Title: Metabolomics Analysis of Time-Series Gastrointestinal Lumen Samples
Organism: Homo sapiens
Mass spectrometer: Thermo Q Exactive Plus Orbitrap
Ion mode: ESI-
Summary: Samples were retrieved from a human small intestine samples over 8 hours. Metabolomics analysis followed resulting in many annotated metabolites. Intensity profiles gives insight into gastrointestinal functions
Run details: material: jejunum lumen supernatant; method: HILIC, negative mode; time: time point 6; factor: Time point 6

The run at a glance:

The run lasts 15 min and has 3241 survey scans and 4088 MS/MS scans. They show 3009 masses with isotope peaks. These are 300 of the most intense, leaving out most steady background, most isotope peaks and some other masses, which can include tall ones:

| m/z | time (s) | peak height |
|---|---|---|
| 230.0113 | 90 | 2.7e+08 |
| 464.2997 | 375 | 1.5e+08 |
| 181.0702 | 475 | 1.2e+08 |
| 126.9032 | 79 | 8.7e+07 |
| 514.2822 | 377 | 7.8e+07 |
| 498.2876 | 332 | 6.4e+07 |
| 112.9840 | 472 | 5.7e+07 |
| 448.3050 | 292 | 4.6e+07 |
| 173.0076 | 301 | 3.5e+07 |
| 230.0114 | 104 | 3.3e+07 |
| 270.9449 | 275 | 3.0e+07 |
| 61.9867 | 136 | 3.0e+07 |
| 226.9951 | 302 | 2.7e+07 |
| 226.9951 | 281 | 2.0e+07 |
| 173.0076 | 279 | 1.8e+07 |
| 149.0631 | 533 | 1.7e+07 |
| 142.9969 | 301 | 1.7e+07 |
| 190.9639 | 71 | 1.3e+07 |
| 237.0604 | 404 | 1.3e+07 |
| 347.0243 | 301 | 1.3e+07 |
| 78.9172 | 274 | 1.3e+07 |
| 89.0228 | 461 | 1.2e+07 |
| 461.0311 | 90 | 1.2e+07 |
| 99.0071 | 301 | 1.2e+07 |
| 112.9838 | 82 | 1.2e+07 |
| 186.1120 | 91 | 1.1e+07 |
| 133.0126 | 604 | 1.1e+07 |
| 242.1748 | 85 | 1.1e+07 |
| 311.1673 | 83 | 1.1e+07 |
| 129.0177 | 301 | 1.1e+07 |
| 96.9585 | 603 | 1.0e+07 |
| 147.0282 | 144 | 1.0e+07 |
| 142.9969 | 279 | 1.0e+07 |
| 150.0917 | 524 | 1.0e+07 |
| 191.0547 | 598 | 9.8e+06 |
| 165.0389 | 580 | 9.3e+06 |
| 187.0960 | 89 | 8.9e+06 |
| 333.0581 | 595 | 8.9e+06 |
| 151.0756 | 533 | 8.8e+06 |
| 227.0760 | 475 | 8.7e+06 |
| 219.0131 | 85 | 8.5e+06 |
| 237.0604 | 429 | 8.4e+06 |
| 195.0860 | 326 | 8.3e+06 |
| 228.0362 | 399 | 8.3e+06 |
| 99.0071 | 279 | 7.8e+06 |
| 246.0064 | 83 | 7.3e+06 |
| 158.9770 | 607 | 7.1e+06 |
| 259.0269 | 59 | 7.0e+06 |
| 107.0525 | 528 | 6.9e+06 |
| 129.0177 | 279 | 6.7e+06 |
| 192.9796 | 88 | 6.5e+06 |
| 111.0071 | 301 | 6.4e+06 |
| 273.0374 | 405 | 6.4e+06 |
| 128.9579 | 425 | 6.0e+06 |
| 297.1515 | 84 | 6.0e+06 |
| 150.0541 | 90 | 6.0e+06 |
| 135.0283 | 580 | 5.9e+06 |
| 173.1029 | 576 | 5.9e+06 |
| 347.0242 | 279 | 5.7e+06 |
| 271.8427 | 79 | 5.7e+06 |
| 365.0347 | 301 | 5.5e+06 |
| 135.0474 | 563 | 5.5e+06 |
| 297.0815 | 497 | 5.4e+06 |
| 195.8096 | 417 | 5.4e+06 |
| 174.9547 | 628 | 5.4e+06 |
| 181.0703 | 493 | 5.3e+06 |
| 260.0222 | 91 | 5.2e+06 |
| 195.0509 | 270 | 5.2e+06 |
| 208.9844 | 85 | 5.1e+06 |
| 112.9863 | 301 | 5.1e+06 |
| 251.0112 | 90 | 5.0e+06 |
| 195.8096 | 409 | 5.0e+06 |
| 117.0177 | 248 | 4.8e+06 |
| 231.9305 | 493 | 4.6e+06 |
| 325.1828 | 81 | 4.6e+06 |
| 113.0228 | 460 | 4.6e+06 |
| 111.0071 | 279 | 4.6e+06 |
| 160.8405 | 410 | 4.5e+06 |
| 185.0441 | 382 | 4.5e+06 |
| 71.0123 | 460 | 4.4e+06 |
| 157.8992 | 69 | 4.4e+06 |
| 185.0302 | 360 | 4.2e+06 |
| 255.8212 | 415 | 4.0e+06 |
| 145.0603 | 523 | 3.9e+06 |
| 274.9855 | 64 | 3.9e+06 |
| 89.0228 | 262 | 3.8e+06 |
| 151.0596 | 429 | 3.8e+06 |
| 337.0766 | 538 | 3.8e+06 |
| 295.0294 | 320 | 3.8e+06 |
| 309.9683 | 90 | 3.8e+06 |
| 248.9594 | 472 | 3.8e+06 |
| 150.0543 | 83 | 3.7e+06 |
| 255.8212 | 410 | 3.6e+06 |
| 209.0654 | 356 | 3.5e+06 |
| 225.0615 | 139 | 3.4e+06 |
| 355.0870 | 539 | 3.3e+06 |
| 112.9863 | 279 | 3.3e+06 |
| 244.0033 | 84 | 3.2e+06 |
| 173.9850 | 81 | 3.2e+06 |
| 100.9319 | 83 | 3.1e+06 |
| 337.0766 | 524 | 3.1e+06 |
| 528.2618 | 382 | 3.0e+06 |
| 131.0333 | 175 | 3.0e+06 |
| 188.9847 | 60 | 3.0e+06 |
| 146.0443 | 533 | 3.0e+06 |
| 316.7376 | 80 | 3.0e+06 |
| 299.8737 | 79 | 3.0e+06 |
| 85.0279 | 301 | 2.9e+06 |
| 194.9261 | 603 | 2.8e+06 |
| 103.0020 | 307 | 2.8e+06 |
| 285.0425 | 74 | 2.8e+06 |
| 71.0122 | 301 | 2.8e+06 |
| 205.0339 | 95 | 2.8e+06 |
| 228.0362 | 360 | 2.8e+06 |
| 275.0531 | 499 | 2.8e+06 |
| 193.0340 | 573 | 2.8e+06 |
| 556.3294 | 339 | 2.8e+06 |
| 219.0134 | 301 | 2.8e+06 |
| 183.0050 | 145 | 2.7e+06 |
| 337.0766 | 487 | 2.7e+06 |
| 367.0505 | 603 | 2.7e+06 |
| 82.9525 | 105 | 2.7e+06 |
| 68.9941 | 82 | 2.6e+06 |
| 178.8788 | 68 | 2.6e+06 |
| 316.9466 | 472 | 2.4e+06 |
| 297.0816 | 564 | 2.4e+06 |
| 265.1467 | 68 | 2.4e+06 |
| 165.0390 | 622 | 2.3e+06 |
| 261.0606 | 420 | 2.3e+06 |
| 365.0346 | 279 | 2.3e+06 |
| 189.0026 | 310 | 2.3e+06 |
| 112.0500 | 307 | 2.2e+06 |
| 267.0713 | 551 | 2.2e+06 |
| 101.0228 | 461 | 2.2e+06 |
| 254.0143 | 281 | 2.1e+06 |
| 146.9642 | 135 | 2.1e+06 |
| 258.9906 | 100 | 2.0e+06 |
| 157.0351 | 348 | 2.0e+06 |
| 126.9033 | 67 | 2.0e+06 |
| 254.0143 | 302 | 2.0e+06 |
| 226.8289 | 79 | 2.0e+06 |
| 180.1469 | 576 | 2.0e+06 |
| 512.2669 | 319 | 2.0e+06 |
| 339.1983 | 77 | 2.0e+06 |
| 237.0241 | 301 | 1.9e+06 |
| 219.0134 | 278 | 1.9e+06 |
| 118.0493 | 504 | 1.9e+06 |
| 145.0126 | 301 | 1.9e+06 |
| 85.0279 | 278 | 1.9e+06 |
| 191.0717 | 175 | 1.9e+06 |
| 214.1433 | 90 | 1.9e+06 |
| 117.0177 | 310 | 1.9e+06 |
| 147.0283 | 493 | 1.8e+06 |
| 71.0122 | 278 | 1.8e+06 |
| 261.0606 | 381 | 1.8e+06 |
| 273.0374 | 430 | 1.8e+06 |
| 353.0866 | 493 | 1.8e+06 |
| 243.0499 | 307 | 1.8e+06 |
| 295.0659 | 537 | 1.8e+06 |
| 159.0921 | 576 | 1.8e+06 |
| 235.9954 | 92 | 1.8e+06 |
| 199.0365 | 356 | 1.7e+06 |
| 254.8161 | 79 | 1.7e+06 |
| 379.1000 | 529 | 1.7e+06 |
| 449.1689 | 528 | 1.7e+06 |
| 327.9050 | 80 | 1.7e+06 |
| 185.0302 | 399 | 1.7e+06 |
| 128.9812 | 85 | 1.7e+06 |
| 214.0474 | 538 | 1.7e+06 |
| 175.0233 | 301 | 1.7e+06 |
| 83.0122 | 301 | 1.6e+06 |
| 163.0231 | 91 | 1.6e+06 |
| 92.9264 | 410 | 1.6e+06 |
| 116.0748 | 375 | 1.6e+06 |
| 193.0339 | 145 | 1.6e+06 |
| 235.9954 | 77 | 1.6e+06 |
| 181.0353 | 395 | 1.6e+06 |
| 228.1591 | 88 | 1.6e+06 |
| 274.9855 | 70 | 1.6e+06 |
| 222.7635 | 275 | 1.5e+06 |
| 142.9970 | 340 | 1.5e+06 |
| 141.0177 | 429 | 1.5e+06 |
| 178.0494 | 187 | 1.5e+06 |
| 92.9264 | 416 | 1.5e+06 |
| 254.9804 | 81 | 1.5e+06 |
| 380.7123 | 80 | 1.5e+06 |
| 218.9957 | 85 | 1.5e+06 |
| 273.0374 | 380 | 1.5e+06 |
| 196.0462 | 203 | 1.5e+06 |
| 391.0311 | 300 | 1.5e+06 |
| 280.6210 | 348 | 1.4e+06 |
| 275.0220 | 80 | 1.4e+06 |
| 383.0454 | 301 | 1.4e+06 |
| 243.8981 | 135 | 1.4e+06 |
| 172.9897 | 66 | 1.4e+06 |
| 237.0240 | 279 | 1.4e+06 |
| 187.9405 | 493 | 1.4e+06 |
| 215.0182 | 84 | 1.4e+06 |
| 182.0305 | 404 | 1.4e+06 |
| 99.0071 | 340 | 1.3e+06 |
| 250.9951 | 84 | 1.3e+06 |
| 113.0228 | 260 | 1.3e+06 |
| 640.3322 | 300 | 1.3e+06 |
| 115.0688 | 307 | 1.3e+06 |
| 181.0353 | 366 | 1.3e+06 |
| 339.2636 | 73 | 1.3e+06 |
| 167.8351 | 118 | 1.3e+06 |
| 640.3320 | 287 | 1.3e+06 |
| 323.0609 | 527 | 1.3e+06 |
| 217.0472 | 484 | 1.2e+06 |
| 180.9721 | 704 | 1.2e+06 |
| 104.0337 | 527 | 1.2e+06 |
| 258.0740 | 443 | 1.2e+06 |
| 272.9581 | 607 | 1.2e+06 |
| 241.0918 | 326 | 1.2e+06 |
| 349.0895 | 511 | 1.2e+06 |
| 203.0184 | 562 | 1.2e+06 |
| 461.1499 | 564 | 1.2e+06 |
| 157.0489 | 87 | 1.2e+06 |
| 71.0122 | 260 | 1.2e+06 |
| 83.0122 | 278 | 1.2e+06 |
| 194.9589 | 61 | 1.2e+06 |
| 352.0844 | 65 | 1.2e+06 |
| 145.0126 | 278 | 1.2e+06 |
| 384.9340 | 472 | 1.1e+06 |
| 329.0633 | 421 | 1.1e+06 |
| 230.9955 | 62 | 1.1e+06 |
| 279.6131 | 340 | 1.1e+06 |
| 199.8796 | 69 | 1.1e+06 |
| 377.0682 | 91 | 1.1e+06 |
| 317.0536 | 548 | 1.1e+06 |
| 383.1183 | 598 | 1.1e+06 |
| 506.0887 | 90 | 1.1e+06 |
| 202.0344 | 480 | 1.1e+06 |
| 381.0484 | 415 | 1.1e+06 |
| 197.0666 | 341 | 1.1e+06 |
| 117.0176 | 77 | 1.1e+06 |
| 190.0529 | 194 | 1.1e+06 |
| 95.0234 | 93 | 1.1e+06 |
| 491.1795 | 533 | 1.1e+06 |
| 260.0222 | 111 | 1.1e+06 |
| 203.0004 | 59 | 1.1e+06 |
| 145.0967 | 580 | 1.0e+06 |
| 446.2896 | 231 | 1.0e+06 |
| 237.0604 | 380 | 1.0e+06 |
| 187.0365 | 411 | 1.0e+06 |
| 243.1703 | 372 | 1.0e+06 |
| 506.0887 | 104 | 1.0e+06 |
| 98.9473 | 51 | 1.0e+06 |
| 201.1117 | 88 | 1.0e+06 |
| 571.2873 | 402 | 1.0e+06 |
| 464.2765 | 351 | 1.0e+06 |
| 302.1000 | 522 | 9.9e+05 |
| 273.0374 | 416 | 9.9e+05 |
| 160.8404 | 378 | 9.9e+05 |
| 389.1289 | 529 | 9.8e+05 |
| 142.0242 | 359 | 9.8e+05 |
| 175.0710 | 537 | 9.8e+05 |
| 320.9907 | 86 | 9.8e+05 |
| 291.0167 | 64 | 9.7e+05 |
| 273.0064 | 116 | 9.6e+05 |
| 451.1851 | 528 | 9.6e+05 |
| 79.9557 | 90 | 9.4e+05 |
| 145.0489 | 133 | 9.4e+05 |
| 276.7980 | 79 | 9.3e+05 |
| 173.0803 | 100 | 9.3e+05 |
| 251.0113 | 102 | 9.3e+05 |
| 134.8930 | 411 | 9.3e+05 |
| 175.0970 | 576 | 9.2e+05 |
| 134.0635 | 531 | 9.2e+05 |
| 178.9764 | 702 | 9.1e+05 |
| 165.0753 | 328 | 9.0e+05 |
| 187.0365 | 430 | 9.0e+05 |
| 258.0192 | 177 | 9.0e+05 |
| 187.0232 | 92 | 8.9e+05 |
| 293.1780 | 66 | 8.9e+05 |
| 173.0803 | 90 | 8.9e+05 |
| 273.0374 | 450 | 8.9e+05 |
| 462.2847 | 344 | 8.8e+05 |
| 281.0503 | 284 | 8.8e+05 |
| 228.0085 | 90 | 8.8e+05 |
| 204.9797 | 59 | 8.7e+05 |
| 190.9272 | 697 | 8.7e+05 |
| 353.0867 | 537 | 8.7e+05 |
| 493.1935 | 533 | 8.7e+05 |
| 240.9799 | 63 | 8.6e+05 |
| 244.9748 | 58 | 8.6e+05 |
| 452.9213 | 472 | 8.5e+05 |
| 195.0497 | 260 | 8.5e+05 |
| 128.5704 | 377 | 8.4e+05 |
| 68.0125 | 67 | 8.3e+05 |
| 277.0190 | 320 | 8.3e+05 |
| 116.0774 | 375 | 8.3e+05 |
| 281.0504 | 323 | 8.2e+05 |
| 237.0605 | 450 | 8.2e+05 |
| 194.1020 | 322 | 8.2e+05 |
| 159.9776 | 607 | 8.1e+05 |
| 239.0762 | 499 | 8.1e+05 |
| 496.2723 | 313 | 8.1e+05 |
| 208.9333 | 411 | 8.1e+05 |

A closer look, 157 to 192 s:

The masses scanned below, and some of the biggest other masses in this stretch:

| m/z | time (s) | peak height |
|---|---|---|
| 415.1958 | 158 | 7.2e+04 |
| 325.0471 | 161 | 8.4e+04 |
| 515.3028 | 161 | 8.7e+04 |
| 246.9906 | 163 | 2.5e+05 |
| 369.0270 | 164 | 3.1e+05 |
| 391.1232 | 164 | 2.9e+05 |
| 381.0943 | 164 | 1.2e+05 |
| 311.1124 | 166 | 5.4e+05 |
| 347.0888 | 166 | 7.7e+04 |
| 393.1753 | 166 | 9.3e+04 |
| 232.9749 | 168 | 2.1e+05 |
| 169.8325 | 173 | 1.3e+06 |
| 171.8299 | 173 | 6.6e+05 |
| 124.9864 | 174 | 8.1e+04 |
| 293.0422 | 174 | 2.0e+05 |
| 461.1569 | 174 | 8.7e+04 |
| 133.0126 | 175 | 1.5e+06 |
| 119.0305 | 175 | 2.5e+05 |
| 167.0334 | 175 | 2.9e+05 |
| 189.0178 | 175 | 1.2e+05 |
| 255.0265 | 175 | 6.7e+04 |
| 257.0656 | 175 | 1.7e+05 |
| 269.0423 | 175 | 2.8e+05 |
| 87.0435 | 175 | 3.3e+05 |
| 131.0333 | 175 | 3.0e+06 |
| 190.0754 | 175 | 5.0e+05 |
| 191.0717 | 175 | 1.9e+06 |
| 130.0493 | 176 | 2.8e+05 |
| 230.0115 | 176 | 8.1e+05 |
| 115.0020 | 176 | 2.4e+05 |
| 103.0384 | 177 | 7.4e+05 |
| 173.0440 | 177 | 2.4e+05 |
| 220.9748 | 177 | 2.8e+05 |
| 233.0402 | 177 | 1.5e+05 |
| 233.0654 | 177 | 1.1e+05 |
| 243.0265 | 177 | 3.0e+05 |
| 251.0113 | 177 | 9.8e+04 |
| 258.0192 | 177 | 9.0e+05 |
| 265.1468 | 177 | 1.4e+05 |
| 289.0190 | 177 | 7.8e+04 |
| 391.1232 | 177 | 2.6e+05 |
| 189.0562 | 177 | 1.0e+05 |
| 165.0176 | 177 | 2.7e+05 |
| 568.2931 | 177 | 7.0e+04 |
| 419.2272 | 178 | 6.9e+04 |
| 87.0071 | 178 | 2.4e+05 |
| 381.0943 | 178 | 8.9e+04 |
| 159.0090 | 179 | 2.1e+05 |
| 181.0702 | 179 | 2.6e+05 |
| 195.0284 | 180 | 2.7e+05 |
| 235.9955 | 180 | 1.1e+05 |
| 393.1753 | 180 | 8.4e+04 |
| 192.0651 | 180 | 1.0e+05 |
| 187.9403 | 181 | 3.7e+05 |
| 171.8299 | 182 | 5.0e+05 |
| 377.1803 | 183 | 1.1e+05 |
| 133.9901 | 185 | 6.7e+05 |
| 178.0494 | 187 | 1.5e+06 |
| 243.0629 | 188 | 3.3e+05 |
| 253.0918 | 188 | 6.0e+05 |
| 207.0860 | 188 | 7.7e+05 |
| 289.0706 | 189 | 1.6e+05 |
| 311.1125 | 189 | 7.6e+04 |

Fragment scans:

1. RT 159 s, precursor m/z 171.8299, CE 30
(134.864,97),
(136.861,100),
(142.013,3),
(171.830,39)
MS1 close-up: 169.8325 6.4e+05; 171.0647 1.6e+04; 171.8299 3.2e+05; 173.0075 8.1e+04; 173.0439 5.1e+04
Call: Likely inorganic or metal-containing ion. A better scan would help confirm this.

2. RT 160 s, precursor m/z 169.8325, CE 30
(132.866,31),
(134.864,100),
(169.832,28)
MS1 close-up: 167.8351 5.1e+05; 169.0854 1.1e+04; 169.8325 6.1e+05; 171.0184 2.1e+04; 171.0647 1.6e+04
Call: Likely inorganic or metal-containing ion. A better scan would help confirm this.

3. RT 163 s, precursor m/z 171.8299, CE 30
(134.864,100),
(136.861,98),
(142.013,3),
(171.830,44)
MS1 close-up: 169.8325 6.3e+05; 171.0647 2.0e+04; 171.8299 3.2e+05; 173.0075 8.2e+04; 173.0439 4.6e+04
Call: Likely inorganic or metal-containing ion. A better scan would help confirm this.

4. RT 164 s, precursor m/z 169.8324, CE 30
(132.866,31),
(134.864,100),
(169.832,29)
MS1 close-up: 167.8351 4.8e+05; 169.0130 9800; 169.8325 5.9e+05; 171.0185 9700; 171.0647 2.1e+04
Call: Likely inorganic or metal-containing ion. A better scan would help confirm this.

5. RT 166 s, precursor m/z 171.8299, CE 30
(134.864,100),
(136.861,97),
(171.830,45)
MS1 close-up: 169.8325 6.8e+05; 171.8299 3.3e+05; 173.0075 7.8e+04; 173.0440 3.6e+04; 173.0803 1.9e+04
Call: Likely inorganic or metal-containing ion. A better scan would help confirm this.

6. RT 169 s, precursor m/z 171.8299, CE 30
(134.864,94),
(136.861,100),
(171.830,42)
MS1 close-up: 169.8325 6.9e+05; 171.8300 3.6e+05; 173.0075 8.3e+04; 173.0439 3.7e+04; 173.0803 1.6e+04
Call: Likely inorganic or metal-containing ion. A better scan would help confirm this.

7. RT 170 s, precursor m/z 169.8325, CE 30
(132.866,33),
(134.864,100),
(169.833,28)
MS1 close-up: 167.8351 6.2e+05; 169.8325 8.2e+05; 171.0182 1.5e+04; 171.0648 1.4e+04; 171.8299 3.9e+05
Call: Likely inorganic or metal-containing ion. A better scan would help confirm this.

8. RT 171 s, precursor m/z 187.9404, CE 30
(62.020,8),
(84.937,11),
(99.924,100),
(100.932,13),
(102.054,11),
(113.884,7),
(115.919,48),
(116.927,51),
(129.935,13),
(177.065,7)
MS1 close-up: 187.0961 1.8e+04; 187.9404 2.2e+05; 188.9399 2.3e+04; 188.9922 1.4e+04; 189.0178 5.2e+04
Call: Likely inorganic or metal-containing ion.

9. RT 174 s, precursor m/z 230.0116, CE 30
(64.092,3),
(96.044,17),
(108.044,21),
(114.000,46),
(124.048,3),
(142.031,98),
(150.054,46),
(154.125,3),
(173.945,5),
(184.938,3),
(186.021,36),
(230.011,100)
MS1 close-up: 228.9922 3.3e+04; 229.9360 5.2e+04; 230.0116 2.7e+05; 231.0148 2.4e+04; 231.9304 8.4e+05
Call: Likely formula C8H9NO5S ([M-H]-, ion C8H8NO5S-).
Peaks:
- 230.011 C8H8NO5S- (precursor)
- 186.021 C7H8NO3S- (loss of CO2)
- 150.054 C8H8NO2- (loss of SO3)
- 142.031 C6H8NOS- (loss of C2O4)
- 114.000 C4H4NOS-
- 108.044 C6H6NO-
- 96.044 C5H6NO-

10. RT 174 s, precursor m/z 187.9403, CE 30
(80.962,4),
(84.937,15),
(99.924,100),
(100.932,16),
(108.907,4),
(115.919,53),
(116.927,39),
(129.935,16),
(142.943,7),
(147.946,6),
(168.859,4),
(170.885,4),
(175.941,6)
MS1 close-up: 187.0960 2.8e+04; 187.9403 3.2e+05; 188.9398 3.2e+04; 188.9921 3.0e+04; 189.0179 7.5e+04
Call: Likely inorganic or metal-containing ion.

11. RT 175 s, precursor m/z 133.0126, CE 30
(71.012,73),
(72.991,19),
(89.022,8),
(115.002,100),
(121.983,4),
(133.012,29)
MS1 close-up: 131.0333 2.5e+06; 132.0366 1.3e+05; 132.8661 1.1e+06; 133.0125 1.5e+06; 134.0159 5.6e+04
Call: Composition C4H5O5-; not identified further.
Peaks:
- 133.012 C4H5O5- (precursor)
- 115.002 C4H3O4- (loss of H2O)
- 89.022 C3H5O3- (loss of CO2)
- 72.991 C2HO3- (loss of C2H4O2)
- 71.012 C3H3O2- (loss of CH2O3)

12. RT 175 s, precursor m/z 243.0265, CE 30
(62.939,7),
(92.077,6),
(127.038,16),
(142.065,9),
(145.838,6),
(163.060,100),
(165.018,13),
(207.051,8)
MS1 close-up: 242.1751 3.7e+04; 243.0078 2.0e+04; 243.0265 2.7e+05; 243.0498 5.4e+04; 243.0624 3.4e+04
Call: Tentative composition C7H12ClO7-. Another ion of the same compound would help confirm this.
Peaks:
- 207.051 C7H11O7- (loss of HCl)
- 163.060 C6H11O5- (loss of CHClO2)
- 127.038 C6H7O3-

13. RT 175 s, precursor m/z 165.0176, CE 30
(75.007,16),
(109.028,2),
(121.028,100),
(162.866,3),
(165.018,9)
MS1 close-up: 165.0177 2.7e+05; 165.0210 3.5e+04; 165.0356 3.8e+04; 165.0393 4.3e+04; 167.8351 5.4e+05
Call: Likely formula C8H6O4 ([M-H]-, ion C8H5O4-).
Peaks:
- 165.018 C8H5O4- (precursor)
- 121.028 C7H5O2- (loss of CO2)

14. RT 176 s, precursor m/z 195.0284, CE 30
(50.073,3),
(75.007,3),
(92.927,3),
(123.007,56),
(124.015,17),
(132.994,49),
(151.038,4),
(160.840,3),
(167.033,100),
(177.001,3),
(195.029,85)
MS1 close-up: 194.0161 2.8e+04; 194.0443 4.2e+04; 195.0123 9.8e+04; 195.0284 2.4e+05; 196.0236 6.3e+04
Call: Likely formula C9H8O5 ([M-H]-, ion C9H7O5-).
Peaks:
- 195.029 C9H7O5- (precursor)
- 167.033 C8H7O4- (loss of CO)

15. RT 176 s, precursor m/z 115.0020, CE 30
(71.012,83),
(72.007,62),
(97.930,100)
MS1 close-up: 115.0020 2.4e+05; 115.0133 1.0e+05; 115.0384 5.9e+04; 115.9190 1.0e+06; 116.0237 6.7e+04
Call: Tentative composition C4H3O4-. The spectrum may be mixed.

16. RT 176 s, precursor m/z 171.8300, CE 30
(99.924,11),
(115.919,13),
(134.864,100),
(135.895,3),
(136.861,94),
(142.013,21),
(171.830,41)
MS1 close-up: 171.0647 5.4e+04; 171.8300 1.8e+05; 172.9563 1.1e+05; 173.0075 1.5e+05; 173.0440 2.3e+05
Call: Likely inorganic or metal-containing ion. A better scan would help confirm this.

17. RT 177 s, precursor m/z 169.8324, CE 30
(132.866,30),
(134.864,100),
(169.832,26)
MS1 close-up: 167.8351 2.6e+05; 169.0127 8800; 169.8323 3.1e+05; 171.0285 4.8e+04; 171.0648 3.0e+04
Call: Likely inorganic or metal-containing ion.

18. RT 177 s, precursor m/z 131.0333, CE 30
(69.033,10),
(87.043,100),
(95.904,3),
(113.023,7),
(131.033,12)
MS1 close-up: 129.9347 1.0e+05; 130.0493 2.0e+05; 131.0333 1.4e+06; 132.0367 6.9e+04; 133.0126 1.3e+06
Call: Composition C5H7O4-; not identified further.
Peaks:
- 131.033 C5H7O4- (precursor)
- 113.023 C5H5O3- (loss of H2O)
- 87.043 C4H7O2- (loss of CO2)
- 69.033 C4H5O- (loss of CH2O3)

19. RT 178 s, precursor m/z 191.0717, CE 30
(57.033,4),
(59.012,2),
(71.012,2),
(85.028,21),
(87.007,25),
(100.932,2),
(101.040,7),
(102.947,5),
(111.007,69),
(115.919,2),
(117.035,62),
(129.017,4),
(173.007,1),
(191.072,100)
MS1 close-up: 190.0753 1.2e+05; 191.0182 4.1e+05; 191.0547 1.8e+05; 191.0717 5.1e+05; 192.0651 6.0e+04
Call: Tentative composition C8H15O3S-. This spectrum alone may not be enough to confirm it. The spectrum may be mixed.

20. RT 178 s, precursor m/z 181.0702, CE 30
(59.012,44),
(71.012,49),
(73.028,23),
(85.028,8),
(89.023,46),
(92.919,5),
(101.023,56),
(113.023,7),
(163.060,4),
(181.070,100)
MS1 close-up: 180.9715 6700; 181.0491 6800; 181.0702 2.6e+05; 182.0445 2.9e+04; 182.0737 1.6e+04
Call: C6H14O6, [M-H]-: Mannitol or an isomer (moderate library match). OCC(O)C(O)C(O)C(O)CO.
Peaks:
- 181.070 C6H13O6- (precursor)
- 163.060 C6H11O5- (loss of H2O)
- 113.023 C5H5O3-
- 101.023 C4H5O3-
- 89.023 C3H5O3- (loss of C3H8O3)
- 85.028 C4H5O2-
- 73.028 C3H5O2-
- 71.012 C3H3O2-
- 59.012 C2H3O2-

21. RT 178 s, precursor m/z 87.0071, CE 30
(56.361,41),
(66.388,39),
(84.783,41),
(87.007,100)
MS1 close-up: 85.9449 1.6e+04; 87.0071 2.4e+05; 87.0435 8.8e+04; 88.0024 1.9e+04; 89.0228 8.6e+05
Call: Tentative composition C3H3O3-. Another ion of the same compound would help confirm this.

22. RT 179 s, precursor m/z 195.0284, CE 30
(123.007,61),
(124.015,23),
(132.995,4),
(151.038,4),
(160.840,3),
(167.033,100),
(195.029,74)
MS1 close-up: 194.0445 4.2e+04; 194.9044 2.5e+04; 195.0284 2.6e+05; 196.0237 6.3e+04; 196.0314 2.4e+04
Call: Likely formula C9H8O5 ([M-H]-, ion C9H7O5-).
Peaks:
- 195.029 C9H7O5- (precursor)
- 167.033 C8H7O4- (loss of CO)
- 151.038 C8H7O3- (loss of CO2)

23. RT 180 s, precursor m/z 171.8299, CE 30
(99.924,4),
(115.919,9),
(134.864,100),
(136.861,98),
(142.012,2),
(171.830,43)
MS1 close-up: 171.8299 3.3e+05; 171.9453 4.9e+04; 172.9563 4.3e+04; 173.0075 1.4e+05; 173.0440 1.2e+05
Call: Likely inorganic or metal-containing ion. A better scan would help confirm this.

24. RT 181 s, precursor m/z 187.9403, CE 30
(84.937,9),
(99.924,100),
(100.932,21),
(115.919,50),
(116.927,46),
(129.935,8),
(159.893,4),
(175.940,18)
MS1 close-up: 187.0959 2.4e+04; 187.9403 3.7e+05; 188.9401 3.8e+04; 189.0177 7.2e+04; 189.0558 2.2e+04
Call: Likely inorganic or metal-containing ion.

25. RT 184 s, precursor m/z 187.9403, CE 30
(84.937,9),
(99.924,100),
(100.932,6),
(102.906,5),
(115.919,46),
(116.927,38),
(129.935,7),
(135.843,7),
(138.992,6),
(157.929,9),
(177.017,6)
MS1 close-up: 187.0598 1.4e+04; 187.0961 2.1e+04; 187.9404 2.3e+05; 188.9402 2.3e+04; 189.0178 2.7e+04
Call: Likely inorganic or metal-containing ion.

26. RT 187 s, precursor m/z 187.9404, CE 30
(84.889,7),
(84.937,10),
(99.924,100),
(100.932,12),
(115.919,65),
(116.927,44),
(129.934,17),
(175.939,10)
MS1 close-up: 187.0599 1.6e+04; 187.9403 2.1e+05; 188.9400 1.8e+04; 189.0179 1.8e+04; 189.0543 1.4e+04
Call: Likely inorganic or metal-containing ion.

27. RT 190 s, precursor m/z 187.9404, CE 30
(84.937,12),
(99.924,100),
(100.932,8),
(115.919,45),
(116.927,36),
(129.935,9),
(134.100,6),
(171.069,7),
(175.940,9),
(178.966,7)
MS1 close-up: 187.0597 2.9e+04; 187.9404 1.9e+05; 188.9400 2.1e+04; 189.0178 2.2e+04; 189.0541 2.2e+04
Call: Likely inorganic or metal-containing ion.

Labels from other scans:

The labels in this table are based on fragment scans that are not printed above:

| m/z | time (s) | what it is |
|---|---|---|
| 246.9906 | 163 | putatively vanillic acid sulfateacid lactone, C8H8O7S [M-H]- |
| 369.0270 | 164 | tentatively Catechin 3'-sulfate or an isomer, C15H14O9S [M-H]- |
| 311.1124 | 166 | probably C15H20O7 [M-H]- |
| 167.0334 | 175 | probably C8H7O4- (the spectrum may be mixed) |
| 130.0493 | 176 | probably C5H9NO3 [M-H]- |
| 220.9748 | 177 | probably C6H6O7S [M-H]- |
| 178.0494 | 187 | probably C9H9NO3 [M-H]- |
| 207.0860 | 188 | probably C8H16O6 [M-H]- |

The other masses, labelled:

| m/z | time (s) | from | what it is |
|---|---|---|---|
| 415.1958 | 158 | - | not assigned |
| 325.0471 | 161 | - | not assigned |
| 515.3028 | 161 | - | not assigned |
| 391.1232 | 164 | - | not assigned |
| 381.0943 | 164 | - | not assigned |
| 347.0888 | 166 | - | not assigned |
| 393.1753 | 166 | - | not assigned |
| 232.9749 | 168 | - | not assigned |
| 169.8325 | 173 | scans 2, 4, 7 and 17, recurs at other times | probably an inorganic or metal-containing ion (perhaps background, or a peak's tail) |
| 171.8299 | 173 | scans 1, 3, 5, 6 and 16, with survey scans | probably an isotope peak of 169.8325 |
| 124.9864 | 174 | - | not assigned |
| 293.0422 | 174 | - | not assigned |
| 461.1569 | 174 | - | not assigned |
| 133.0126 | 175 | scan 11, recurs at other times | C4H5O5- (perhaps background, or a peak's tail) |
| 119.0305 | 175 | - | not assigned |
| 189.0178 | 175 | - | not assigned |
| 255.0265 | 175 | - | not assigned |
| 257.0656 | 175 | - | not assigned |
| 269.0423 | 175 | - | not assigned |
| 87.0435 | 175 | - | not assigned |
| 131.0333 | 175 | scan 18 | C5H7O4- |
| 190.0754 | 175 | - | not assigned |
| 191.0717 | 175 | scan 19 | tentatively C8H15O3S- (the spectrum may be mixed) |
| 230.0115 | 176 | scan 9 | probably C8H9NO5S [M-H]- |
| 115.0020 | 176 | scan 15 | tentatively C4H3O4- (the spectrum may be mixed) |
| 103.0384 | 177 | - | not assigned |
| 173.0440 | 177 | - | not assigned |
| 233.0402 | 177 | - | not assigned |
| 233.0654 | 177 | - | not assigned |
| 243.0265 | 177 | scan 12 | tentatively C7H12ClO7- |
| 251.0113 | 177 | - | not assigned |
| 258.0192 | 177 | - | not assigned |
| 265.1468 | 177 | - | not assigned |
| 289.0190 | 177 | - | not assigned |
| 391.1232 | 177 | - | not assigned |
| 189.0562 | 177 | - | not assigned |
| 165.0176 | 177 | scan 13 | probably C8H6O4 [M-H]- |
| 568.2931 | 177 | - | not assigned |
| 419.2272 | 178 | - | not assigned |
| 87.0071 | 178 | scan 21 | tentatively C3H3O3- |
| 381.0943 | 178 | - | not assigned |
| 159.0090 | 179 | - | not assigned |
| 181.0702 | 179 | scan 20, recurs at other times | tentatively Mannitol or an isomer, C6H14O6 [M-H]- (perhaps background, or a peak's tail) |
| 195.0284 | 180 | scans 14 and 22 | probably C9H8O5 [M-H]- |
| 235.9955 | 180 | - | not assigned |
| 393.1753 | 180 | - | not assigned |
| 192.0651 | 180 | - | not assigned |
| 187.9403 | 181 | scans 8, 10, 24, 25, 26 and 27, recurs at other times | probably an inorganic or metal-containing ion (perhaps background, or a peak's tail) |
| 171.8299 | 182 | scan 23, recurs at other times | probably an inorganic or metal-containing ion (perhaps background, or a peak's tail) |
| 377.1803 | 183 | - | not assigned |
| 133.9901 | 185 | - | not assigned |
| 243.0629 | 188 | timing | probably [M+Cl]- of the molecule that gives 207.0860 (C8H16O6) |
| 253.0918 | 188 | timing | probably [M+HCOO]- of the molecule that gives 207.0860 (C8H16O6) |
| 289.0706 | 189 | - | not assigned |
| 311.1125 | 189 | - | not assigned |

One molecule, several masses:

- At 188 s, 3 masses probably come from one molecule, C8H16O6: 207.0860 [M-H]-, 253.0918 [M+HCOO]- and 243.0629 [M+Cl]-.